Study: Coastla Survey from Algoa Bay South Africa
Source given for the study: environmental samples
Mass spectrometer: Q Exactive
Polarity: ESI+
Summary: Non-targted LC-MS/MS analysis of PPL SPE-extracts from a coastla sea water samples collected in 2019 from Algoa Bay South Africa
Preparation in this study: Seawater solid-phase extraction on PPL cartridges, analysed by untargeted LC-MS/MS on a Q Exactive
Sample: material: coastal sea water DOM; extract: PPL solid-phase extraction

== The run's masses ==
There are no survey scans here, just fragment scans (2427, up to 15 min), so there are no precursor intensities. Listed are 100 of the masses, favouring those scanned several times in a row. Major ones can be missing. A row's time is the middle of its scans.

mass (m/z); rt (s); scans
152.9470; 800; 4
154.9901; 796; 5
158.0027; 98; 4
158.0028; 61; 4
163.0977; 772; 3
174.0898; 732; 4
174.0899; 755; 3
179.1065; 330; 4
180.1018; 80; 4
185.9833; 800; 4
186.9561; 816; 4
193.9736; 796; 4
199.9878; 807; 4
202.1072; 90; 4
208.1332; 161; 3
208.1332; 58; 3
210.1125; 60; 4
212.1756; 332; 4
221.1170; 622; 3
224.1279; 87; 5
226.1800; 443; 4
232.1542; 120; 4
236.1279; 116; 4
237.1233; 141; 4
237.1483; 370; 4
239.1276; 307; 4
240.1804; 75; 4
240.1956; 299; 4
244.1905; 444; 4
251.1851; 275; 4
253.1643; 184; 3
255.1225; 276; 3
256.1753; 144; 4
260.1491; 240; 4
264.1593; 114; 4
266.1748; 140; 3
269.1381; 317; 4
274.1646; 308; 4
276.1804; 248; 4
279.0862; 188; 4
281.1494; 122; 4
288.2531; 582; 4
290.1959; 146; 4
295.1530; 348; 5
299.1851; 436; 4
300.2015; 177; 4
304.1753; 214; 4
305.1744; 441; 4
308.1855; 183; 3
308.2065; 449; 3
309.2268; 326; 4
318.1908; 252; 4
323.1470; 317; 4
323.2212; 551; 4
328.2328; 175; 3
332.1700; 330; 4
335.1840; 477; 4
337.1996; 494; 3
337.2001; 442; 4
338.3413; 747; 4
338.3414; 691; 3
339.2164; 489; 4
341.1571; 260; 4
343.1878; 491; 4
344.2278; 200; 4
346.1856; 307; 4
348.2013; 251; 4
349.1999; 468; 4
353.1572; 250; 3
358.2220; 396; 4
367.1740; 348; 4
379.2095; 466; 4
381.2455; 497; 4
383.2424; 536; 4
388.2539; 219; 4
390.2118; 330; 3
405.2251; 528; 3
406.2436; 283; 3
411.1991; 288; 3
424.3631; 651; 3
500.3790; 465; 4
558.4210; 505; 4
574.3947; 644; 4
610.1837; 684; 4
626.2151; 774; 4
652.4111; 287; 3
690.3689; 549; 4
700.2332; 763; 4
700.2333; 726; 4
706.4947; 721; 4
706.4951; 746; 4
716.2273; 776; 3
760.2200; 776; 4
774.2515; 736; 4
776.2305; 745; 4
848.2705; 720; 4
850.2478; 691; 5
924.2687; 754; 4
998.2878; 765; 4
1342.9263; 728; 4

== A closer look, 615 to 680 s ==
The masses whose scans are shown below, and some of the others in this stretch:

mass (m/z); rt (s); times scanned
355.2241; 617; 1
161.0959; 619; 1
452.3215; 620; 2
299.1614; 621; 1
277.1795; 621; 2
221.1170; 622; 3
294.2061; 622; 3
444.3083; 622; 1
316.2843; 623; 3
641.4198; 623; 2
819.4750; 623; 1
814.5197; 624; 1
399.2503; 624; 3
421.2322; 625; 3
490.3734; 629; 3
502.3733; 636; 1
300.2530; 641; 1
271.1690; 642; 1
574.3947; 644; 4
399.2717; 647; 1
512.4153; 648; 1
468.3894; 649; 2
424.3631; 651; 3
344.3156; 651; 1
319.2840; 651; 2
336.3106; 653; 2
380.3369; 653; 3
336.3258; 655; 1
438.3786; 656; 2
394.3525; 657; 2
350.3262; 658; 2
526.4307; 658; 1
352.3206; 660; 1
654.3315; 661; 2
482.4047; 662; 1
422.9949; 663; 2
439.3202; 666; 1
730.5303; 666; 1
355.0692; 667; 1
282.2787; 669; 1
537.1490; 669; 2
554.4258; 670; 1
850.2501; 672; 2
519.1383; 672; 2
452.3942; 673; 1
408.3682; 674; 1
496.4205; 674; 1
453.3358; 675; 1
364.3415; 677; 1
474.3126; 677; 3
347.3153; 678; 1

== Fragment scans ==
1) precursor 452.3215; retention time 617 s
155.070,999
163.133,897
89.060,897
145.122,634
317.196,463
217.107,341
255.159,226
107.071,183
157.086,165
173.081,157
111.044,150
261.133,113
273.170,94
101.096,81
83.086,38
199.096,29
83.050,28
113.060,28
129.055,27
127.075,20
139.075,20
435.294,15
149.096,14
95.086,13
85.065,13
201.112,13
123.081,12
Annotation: [M+NH4]+ of C22H42O8, probably Bis[2-(2-butoxyethoxy)ethyl] hexandioate, CCCCOCCOCCOC(=O)CCCCC(=O)OCCOCCOCCCC. Estimated probability 0.71.
Peak assignments: 89.060 = C4H9O2+; 101.096 = C6H13O+ (piece *CCOCCCC); 107.071 = C4H11O3+; 111.044 = C6H7O2+; 145.122 = C8H17O2+ (piece *CCOCCOCCCC); 155.070 = C8H11O3+; 157.086 = C8H13O3+; 163.133 = C8H19O3+ (piece *OCCOCCOCCCC); 173.081 = C8H13O4+; 217.107 = C10H17O5+
Ranked candidates for C22H42O8 [M+NH4]+: Bis[2-(2-butoxyethoxy)ethyl] hexandioate, CCCCOCCOCCOC(=O)CCCCC(=O)OCCOCCOCCCC (71%); bis[2-(2-butoxyethoxy)ethyl] 2-propylpropanedioate, CCCCOCCOCCOC(=O)C(CCC)C(=O)OCCOCCOCCCC (3%); none of these (26%)

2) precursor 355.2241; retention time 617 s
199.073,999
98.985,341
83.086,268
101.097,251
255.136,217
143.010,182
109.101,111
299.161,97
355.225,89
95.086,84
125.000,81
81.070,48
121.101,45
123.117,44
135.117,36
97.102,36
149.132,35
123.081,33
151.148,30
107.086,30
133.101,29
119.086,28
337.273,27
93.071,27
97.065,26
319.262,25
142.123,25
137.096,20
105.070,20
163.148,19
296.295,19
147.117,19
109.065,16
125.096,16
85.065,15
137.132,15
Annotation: Likely formula C16H35O6P ([M+H]+, ion C16H36O6P+). Estimated probability 0.98.
Peak assignments: 81.070 = C6H9+; 83.086 = C6H11+; 95.086 = C7H11+; 98.985 = H4O4P+; 101.097 = C6H13O+; 109.101 = C8H13+; 123.117 = C9H15+; 125.000 = C2H6O4P+; 143.010 = C2H8O5P+; 199.073 = C6H16O5P+; 255.136 = C10H24O5P+; 355.225 = C16H36O6P+ (precursor)
Ranked candidates for C16H35O6P [M+H]+: CCCCOCCOP(=O)(OCCCC)OCCOCCCC (in silico) (22%); none of these (78%)

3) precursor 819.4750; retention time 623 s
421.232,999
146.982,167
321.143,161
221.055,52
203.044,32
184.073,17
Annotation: Ion formula C36H78NaO14P2+; adduct and structure open. Estimated probability 0.99. Likely class: Organic phosphoric acids and derivatives.
Peak assignments: 221.055 = C6H15NaO5P+; 421.232 = C18H39NaO7P+

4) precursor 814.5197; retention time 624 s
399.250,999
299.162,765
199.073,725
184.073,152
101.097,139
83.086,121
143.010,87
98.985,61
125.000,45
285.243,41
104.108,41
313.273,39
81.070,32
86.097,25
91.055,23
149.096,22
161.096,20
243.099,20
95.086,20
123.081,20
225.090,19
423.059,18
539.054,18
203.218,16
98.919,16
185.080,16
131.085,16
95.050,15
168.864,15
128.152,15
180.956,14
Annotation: [2M+NH4]+ of C18H39O7P, probably Tri(butoxyethyl)phosphate, CCCCOCCOP(=O)(OCCOCCCC)OCCOCCCC. Estimated probability 0.85. Likely class: Organic phosphoric acids and derivatives. This ion alone may not settle the call.
Peak assignments: 83.086 = C6H11+; 98.985 = H4O4P+; 101.097 = C6H13O+ (piece *CCOCCCC); 104.108 = C5H14NO+; 125.000 = C2H6O4P+; 143.010 = C2H8O5P+; 184.073 = C5H15NO4P+; 199.073 = C6H16O5P+; 285.243 = C17H33O3+; 299.162 = C12H28O6P+ (piece *OP(=O)(OCCOCCCC)OCCOCCCC); 399.250 = C18H40O7P+

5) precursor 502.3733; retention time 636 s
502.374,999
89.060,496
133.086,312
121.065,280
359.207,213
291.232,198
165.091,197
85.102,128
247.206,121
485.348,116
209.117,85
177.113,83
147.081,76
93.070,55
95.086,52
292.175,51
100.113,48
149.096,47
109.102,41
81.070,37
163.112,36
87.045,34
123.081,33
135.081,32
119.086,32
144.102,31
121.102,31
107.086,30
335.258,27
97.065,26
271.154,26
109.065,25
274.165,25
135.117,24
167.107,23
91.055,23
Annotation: Ion formula C27H52NO7+; adduct and structure open. Estimated probability 1.00. Likely class: Benzene and substituted derivatives.
Peak assignments: 81.070 = C6H9+; 85.102 = C6H13+; 87.045 = C4H7O2+; 91.055 = C7H7+; 93.070 = C7H9+; 95.086 = C7H11+; 97.065 = C6H9O+; 107.086 = C8H11+; 109.065 = C7H9O+; 109.102 = C8H13+; 119.086 = C9H11+; 121.065 = C8H9O+; 135.081 = C9H11O+; 135.117 = C10H15+; 147.081 = C10H11O+; 149.096 = C10H13O+; 163.112 = C11H15O+; 165.091 = C10H13O2+; 167.107 = C10H15O2+; 209.117 = C12H17O3+; 247.206 = C17H27O+; 271.154 = C14H23O5+; 274.165 = C13H24NO5+; 359.207 = C18H31O7+; 485.348 = C27H49O7+ (NH3 lost); 502.374 = C27H52NO7+ (precursor)

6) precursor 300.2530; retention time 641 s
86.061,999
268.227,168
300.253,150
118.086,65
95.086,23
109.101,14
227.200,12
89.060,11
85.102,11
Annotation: Likely formula C17H33NO3 ([M+H]+, ion C17H34NO3+). Estimated probability 0.86.
Peak assignments: 86.061 = C4H8NO+; 118.086 = C5H12NO2+; 268.227 = C16H30NO2+ (CH4O lost); 300.253 = C17H34NO3+ (precursor)

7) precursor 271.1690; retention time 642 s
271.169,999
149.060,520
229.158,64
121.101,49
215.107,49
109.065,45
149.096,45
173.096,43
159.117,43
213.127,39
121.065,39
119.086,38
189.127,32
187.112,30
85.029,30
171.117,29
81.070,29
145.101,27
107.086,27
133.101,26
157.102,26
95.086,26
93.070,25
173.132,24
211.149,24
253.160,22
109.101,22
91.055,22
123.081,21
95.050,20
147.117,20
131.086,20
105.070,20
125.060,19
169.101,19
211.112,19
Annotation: Ion formula C18H23O2+; adduct and structure open. Estimated probability 0.99.
Peak assignments: 81.070 = C6H9+; 85.029 = C4H5O2+; 91.055 = C7H7+; 93.070 = C7H9+; 95.086 = C7H11+; 107.086 = C8H11+; 109.065 = C7H9O+; 109.101 = C8H13+; 119.086 = C9H11+; 121.065 = C8H9O+; 133.101 = C10H13+; 145.101 = C11H13+; 149.060 = C9H9O2+; 149.096 = C10H13O+; 157.102 = C12H13+; 159.117 = C12H15+; 171.117 = C13H15+; 173.096 = C12H13O+ (C6H10O lost); 173.132 = C13H17+ (C5H6O2 lost); 187.112 = C13H15O+ (C5H8O lost); 189.127 = C13H17O+ (C5H6O lost); 211.149 = C16H19+ (C2H4O2 lost); 213.127 = C15H17O+ (C3H6O lost); 215.107 = C14H15O2+ (C4H8 lost); 229.158 = C16H21O+ (C2H2O lost); 253.160 = C18H21O+ (H2O lost); 271.169 = C18H23O2+ (precursor)

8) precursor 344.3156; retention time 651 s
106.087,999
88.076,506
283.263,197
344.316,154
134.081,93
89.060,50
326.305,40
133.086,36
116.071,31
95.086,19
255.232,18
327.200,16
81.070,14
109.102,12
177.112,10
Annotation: Likely N,N-bis(2-hydroxyethyl)hexadecanamide, CCCCCCCCCCCCCCCC(=O)N(CCO)CCO or a close isomer (C20H41NO3, [M+H]+). Estimated probability 0.77. Likely class: Fatty Acyls.
Peak assignments: 88.076 = C4H10NO+; 106.087 = C4H12NO2+; 134.081 = C5H12NO3+; 283.263 = C18H35O2+ (C2H7NO lost); 344.316 = C20H42NO3+ (precursor)

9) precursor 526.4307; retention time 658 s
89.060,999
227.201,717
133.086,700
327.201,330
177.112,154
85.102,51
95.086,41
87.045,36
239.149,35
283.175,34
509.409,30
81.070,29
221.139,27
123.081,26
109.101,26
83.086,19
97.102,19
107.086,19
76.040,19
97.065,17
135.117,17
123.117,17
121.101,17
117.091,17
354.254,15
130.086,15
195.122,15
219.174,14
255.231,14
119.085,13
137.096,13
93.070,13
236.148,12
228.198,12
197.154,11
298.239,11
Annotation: Likely formula C27H56O8 ([M+NH4]+, ion C27H60NO8+). Estimated probability 0.94.
Peak assignments: 85.102 = C6H13+; 95.086 = C7H11+; 227.201 = C14H27O2+; 327.201 = C14H31O8+
Ranked candidates for C27H56O8 [M+NH4]+: CCCCCCCCCCCCCOCCOCCOCCOCCOCCOCCOCCO (45%); CC(C)CCCCCCCCCCOCCOCCOCCOCCOCCOCCOCCO (6%); none of these (49%)

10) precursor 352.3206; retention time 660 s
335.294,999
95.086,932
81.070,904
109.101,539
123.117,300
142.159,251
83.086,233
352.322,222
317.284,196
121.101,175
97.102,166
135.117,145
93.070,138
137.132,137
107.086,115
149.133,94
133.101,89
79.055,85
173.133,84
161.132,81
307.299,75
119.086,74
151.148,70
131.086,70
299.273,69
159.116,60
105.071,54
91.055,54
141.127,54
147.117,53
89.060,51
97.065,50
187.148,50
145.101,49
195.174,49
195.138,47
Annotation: Ion formula C22H42NO2+; adduct and structure open. Estimated probability 1.00.
Peak assignments: 79.055 = C6H7+; 81.070 = C6H9+; 83.086 = C6H11+; 91.055 = C7H7+; 93.070 = C7H9+; 95.086 = C7H11+; 97.065 = C6H9O+; 97.102 = C7H13+; 105.071 = C8H9+; 107.086 = C8H11+; 109.101 = C8H13+; 119.086 = C9H11+; 123.117 = C9H15+; 131.086 = C10H11+; 133.101 = C10H13+; 135.117 = C10H15+; 137.132 = C10H17+; 141.127 = C9H17O+; 145.101 = C11H13+; 147.117 = C11H15+; 149.133 = C11H17+; 151.148 = C11H19+; 159.116 = C12H15+; 161.132 = C12H17+; 173.133 = C13H17+; 187.148 = C14H19+; 195.138 = C12H19O2+; 195.174 = C13H23O+; 299.273 = C22H35+ (2 H2O + NH3 lost); 307.299 = C21H39O+ (CH3NO lost); 317.284 = C22H37O+ (H2O + NH3 lost); 335.294 = C22H39O2+ (NH3 lost); 352.322 = C22H42NO2+ (precursor)

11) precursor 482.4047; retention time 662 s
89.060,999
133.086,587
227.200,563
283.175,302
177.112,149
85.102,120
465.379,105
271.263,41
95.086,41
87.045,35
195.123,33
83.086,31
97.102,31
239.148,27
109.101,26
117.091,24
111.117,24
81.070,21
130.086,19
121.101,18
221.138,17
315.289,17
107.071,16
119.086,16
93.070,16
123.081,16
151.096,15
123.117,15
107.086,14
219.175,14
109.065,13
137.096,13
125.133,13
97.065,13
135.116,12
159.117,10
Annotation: Likely formula C25H52O7 ([M+NH4]+, ion C25H56NO7+). Estimated probability 0.95. Likely class: Organooxygen compounds.
Peak assignments: 85.102 = C6H13+; 95.086 = C7H11+; 227.200 = C14H27O2+; 283.175 = C12H27O7+; 465.379 = C25H53O7+ (NH3 lost)

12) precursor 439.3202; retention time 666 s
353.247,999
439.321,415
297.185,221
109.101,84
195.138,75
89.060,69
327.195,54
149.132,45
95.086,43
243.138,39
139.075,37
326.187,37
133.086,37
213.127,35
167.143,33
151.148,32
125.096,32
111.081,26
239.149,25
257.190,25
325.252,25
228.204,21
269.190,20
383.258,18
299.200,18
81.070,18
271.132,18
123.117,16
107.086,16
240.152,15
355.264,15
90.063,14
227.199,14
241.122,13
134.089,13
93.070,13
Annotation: Ion formula C29H43O3+; adduct and structure open. Estimated probability 0.97.
Peak assignments: 95.086 = C7H11+; 109.101 = C8H13+; 149.132 = C11H17+; 195.138 = C12H19O2+; 297.185 = C20H25O2+; 353.247 = C24H33O2+ (C5H10O lost); 439.321 = C29H43O3+ (precursor)

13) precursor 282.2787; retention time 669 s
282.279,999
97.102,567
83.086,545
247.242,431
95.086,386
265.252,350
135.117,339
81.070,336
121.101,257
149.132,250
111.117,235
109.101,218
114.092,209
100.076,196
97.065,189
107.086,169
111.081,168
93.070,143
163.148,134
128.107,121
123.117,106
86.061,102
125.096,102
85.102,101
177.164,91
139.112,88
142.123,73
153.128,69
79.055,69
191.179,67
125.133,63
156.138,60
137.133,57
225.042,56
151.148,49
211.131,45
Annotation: Ion formula C18H36NO+; adduct and structure open. Possibly formed in the source. Estimated probability 1.00.
Peak assignments: 79.055 = C6H7+; 81.070 = C6H9+; 83.086 = C6H11+; 85.102 = C6H13+; 86.061 = C4H8NO+; 93.070 = C7H9+; 95.086 = C7H11+; 97.065 = C6H9O+; 97.102 = C7H13+; 100.076 = C5H10NO+; 107.086 = C8H11+; 109.101 = C8H13+; 111.081 = C7H11O+; 111.117 = C8H15+; 114.092 = C6H12NO+; 123.117 = C9H15+; 125.096 = C8H13O+; 125.133 = C9H17+; 128.107 = C7H14NO+; 135.117 = C10H15+; 137.133 = C10H17+; 139.112 = C9H15O+; 142.123 = C8H16NO+; 149.132 = C11H17+; 151.148 = C11H19+; 153.128 = C10H17O+; 156.138 = C9H18NO+; 247.242 = C18H31+ (H2O + NH3 lost); 265.252 = C18H33O+ (NH3 lost); 282.279 = C18H36NO+ (precursor)

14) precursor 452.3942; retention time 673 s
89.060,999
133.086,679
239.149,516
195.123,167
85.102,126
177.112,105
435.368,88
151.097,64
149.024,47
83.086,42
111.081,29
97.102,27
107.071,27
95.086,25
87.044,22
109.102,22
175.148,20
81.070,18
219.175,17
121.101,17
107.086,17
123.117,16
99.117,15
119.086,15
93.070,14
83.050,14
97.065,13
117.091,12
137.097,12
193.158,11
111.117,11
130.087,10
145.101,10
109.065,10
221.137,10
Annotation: Likely CCCCCCCCCCCCCCOCCOCCOCCOCCOCCO or a close isomer (C24H50O6, [M+NH4]+). Estimated probability 0.73. Likely class: Organooxygen compounds.
Peak assignments: 83.086 = C6H11+; 85.102 = C6H13+; 151.097 = C6H15O4+; 195.123 = C8H19O5+; 239.149 = C10H23O6+; 435.368 = C24H51O6+ (NH3 lost)

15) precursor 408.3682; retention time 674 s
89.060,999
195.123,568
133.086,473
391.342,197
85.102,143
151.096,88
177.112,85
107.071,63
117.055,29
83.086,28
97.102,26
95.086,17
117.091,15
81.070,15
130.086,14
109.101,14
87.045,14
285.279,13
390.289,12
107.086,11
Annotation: [M+NH4]+ of C22H46O5; a weak lead is 2-[2-[2-(2-tetradecoxyethoxy)ethoxy]ethoxy]ethanol, CCCCCCCCCCCCCCOCCOCCOCCOCCO or something close to it. Estimated probability 0.69. Likely class: Organooxygen compounds.
Peak assignments: 85.102 = C6H13+; 107.071 = C4H11O3+; 151.096 = C6H15O4+; 195.123 = C8H19O5+; 391.342 = C22H47O5+ (NH3 lost)

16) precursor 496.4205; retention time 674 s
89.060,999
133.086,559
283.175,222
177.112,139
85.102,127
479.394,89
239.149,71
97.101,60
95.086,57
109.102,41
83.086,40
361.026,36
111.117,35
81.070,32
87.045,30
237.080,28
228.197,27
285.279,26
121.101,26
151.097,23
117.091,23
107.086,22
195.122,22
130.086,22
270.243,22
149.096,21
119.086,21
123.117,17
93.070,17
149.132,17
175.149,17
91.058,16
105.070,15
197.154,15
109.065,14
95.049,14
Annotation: Likely formula C26H54O7 ([M+NH4]+, ion C26H58NO7+). Estimated probability 0.87.
Peak assignments: 85.102 = C6H13+; 95.086 = C7H11+; 97.101 = C7H13+; 109.102 = C8H13+; 239.149 = C10H23O6+; 283.175 = C12H27O7+; 479.394 = C26H55O7+ (NH3 lost)

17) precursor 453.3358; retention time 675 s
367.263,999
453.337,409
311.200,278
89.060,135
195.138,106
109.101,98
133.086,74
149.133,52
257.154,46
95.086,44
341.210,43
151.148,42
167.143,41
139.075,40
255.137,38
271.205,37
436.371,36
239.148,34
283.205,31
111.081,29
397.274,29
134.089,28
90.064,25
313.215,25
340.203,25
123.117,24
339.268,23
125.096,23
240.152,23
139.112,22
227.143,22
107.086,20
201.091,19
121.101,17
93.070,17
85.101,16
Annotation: Ion formula C30H45O3+; adduct and structure open. Estimated probability 0.97.
Peak assignments: 95.086 = C7H11+; 109.101 = C8H13+; 149.133 = C11H17+; 151.148 = C11H19+; 167.143 = C11H19O+; 195.138 = C12H19O2+; 257.154 = C17H21O2+; 311.200 = C21H27O2+; 367.263 = C25H35O2+ (C5H10O lost); 453.337 = C30H45O3+ (precursor)

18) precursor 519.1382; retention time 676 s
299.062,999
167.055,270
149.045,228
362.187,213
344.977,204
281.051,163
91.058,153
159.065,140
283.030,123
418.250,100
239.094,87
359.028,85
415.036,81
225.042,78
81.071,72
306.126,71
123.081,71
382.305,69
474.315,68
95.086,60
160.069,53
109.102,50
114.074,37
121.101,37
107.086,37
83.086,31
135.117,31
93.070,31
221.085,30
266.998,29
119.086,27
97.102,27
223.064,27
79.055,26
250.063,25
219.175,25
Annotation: By mass alone: 149.045 C5H9O5+, 109.102 C8H13+, 95.086 C7H11+. No confident formula. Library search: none.

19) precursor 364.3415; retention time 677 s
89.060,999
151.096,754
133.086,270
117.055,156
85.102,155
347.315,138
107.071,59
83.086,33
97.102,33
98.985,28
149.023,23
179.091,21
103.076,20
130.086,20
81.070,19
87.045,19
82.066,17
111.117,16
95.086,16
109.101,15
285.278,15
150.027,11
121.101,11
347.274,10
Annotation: [M+NH4]+ of C20H42O4; a weak lead is 2-[2-(2-tetradecoxyethoxy)ethoxy]ethanol, CCCCCCCCCCCCCCOCCOCCOCCO or something close to it. Estimated probability 0.61. Likely class: Organooxygen compounds.
Peak assignments: 85.102 = C6H13+; 107.071 = C4H11O3+; 117.055 = C5H9O3+; 151.096 = C6H15O4+

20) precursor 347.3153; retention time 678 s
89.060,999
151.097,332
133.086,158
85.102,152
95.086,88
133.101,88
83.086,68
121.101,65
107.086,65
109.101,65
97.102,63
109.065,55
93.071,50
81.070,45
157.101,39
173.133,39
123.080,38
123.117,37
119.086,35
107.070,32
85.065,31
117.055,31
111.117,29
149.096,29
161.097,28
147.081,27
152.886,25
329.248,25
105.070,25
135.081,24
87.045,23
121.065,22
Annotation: Elutes with scan 19, and the two masses fit one molecule, C20H42O4, as [M+NH4]+ there and [M+H]+ here. [M+H]+ of C20H42O4; a weak lead is 2-[2-(2-tetradecoxyethoxy)ethoxy]ethanol, CCCCCCCCCCCCCCOCCOCCOCCO or something close to it. Estimated probability 0.70. Likely class: Organooxygen compounds.
Peak assignments: 81.070 = C6H9+; 83.086 = C6H11+; 85.102 = C6H13+; 93.071 = C7H9+; 95.086 = C7H11+; 97.102 = C7H13+; 107.086 = C8H11+; 109.065 = C7H9O+; 109.101 = C8H13+; 133.101 = C10H13+; 151.097 = C6H15O4+

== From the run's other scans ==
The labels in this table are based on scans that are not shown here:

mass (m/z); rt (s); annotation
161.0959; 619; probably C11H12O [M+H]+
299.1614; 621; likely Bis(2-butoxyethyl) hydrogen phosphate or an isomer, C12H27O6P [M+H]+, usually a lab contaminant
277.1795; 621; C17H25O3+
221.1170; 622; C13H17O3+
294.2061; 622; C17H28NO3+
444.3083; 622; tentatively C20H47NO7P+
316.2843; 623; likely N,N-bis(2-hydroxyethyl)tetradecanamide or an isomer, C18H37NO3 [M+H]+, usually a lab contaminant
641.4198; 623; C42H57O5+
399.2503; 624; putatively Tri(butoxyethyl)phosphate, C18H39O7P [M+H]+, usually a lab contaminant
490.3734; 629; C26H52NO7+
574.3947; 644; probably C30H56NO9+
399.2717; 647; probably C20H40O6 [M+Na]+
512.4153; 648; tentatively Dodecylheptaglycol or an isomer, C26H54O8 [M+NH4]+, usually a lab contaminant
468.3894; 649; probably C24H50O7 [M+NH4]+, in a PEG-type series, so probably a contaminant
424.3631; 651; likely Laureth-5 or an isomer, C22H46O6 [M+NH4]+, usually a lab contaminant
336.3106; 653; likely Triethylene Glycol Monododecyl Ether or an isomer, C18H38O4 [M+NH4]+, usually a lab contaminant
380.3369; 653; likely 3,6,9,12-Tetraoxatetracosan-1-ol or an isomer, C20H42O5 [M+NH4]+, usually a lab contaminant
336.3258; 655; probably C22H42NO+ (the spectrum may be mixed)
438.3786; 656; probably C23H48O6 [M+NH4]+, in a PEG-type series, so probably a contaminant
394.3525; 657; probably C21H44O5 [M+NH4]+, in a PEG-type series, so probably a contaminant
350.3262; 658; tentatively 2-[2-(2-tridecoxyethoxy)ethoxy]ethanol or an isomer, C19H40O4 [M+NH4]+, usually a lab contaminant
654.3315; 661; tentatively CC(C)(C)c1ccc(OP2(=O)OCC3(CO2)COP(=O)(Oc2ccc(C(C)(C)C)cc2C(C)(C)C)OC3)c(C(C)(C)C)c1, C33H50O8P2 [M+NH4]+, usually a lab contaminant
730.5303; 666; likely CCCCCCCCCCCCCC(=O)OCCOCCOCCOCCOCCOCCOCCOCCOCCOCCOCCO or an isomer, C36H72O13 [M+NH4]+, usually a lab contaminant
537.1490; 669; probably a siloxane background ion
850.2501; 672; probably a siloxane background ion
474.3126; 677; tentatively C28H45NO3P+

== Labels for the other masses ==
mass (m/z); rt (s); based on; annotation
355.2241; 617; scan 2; probably C16H35O6P [M+H]+
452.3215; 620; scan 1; likely Bis[2-(2-butoxyethoxy)ethyl] hexandioate, C22H42O8 [M+NH4]+, usually a lab contaminant
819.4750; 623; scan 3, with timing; probably [2M+Na]+ of the molecule that gives 399.2503 (putatively Tri(butoxyethyl)phosphate), usually a lab contaminant
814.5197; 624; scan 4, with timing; probably [2M+NH4]+ of the molecule that gives 399.2503 (putatively Tri(butoxyethyl)phosphate), usually a lab contaminant
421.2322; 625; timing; probably [M+Na]+ of the molecule that gives 399.2503 (putatively Tri(butoxyethyl)phosphate), usually a lab contaminant
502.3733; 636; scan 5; C27H52NO7+
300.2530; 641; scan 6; probably C17H33NO3 [M+H]+
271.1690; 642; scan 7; C18H23O2+
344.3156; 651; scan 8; likely N,N-bis(2-hydroxyethyl)hexadecanamide or an isomer, C20H41NO3 [M+H]+, usually a lab contaminant
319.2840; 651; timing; probably [M+H]+ of the molecule that gives 336.3106 (likely Triethylene Glycol Monododecyl Ether or an isomer), usually a lab contaminant
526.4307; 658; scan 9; probably C27H56O8 [M+NH4]+, in a PEG-type series, so probably a contaminant
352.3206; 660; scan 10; C22H42NO2+
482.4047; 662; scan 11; probably C25H52O7 [M+NH4]+, in a PEG-type series, so probably a contaminant
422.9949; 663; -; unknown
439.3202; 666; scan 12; C29H43O3+
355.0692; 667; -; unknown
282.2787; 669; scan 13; C18H36NO+
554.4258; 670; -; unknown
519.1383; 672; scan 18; unknown
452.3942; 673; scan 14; likely CCCCCCCCCCCCCCOCCOCCOCCOCCOCCO or an isomer, C24H50O6 [M+NH4]+, usually a lab contaminant
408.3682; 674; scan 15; tentatively 2-[2-[2-(2-tetradecoxyethoxy)ethoxy]ethoxy]ethanol or an isomer, C22H46O5 [M+NH4]+, usually a lab contaminant
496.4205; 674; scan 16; probably C26H54O7 [M+NH4]+
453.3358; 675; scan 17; C30H45O3+
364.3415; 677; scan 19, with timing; probably [M+NH4]+ of the molecule that gives 347.3153 (tentatively 2-[2-(2-tetradecoxyethoxy)ethoxy]ethanol or an isomer), usually a lab contaminant
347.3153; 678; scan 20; tentatively 2-[2-(2-tetradecoxyethoxy)ethoxy]ethanol or an isomer, C20H42O4 [M+H]+, usually a lab contaminant

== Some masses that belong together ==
- At 624 s, 4 masses probably come from one molecule, putatively Tri(butoxyethyl)phosphate (C18H39O7P), usually a lab contaminant: 399.2503 [M+H]+, 421.2322 [M+Na]+, 819.4750 [2M+Na]+ and 814.5197 [2M+NH4]+.
- At 653 s, 2 masses probably come from one molecule, likely Triethylene Glycol Monododecyl Ether or an isomer (C18H38O4), usually a lab contaminant: 336.3106 [M+NH4]+ and 319.2840 [M+H]+.
- At 678 s, 2 masses probably come from one molecule, tentatively 2-[2-(2-tetradecoxyethoxy)ethoxy]ethanol or an isomer (C20H42O4), usually a lab contaminant: 347.3153 [M+H]+ and 364.3415 [M+NH4]+.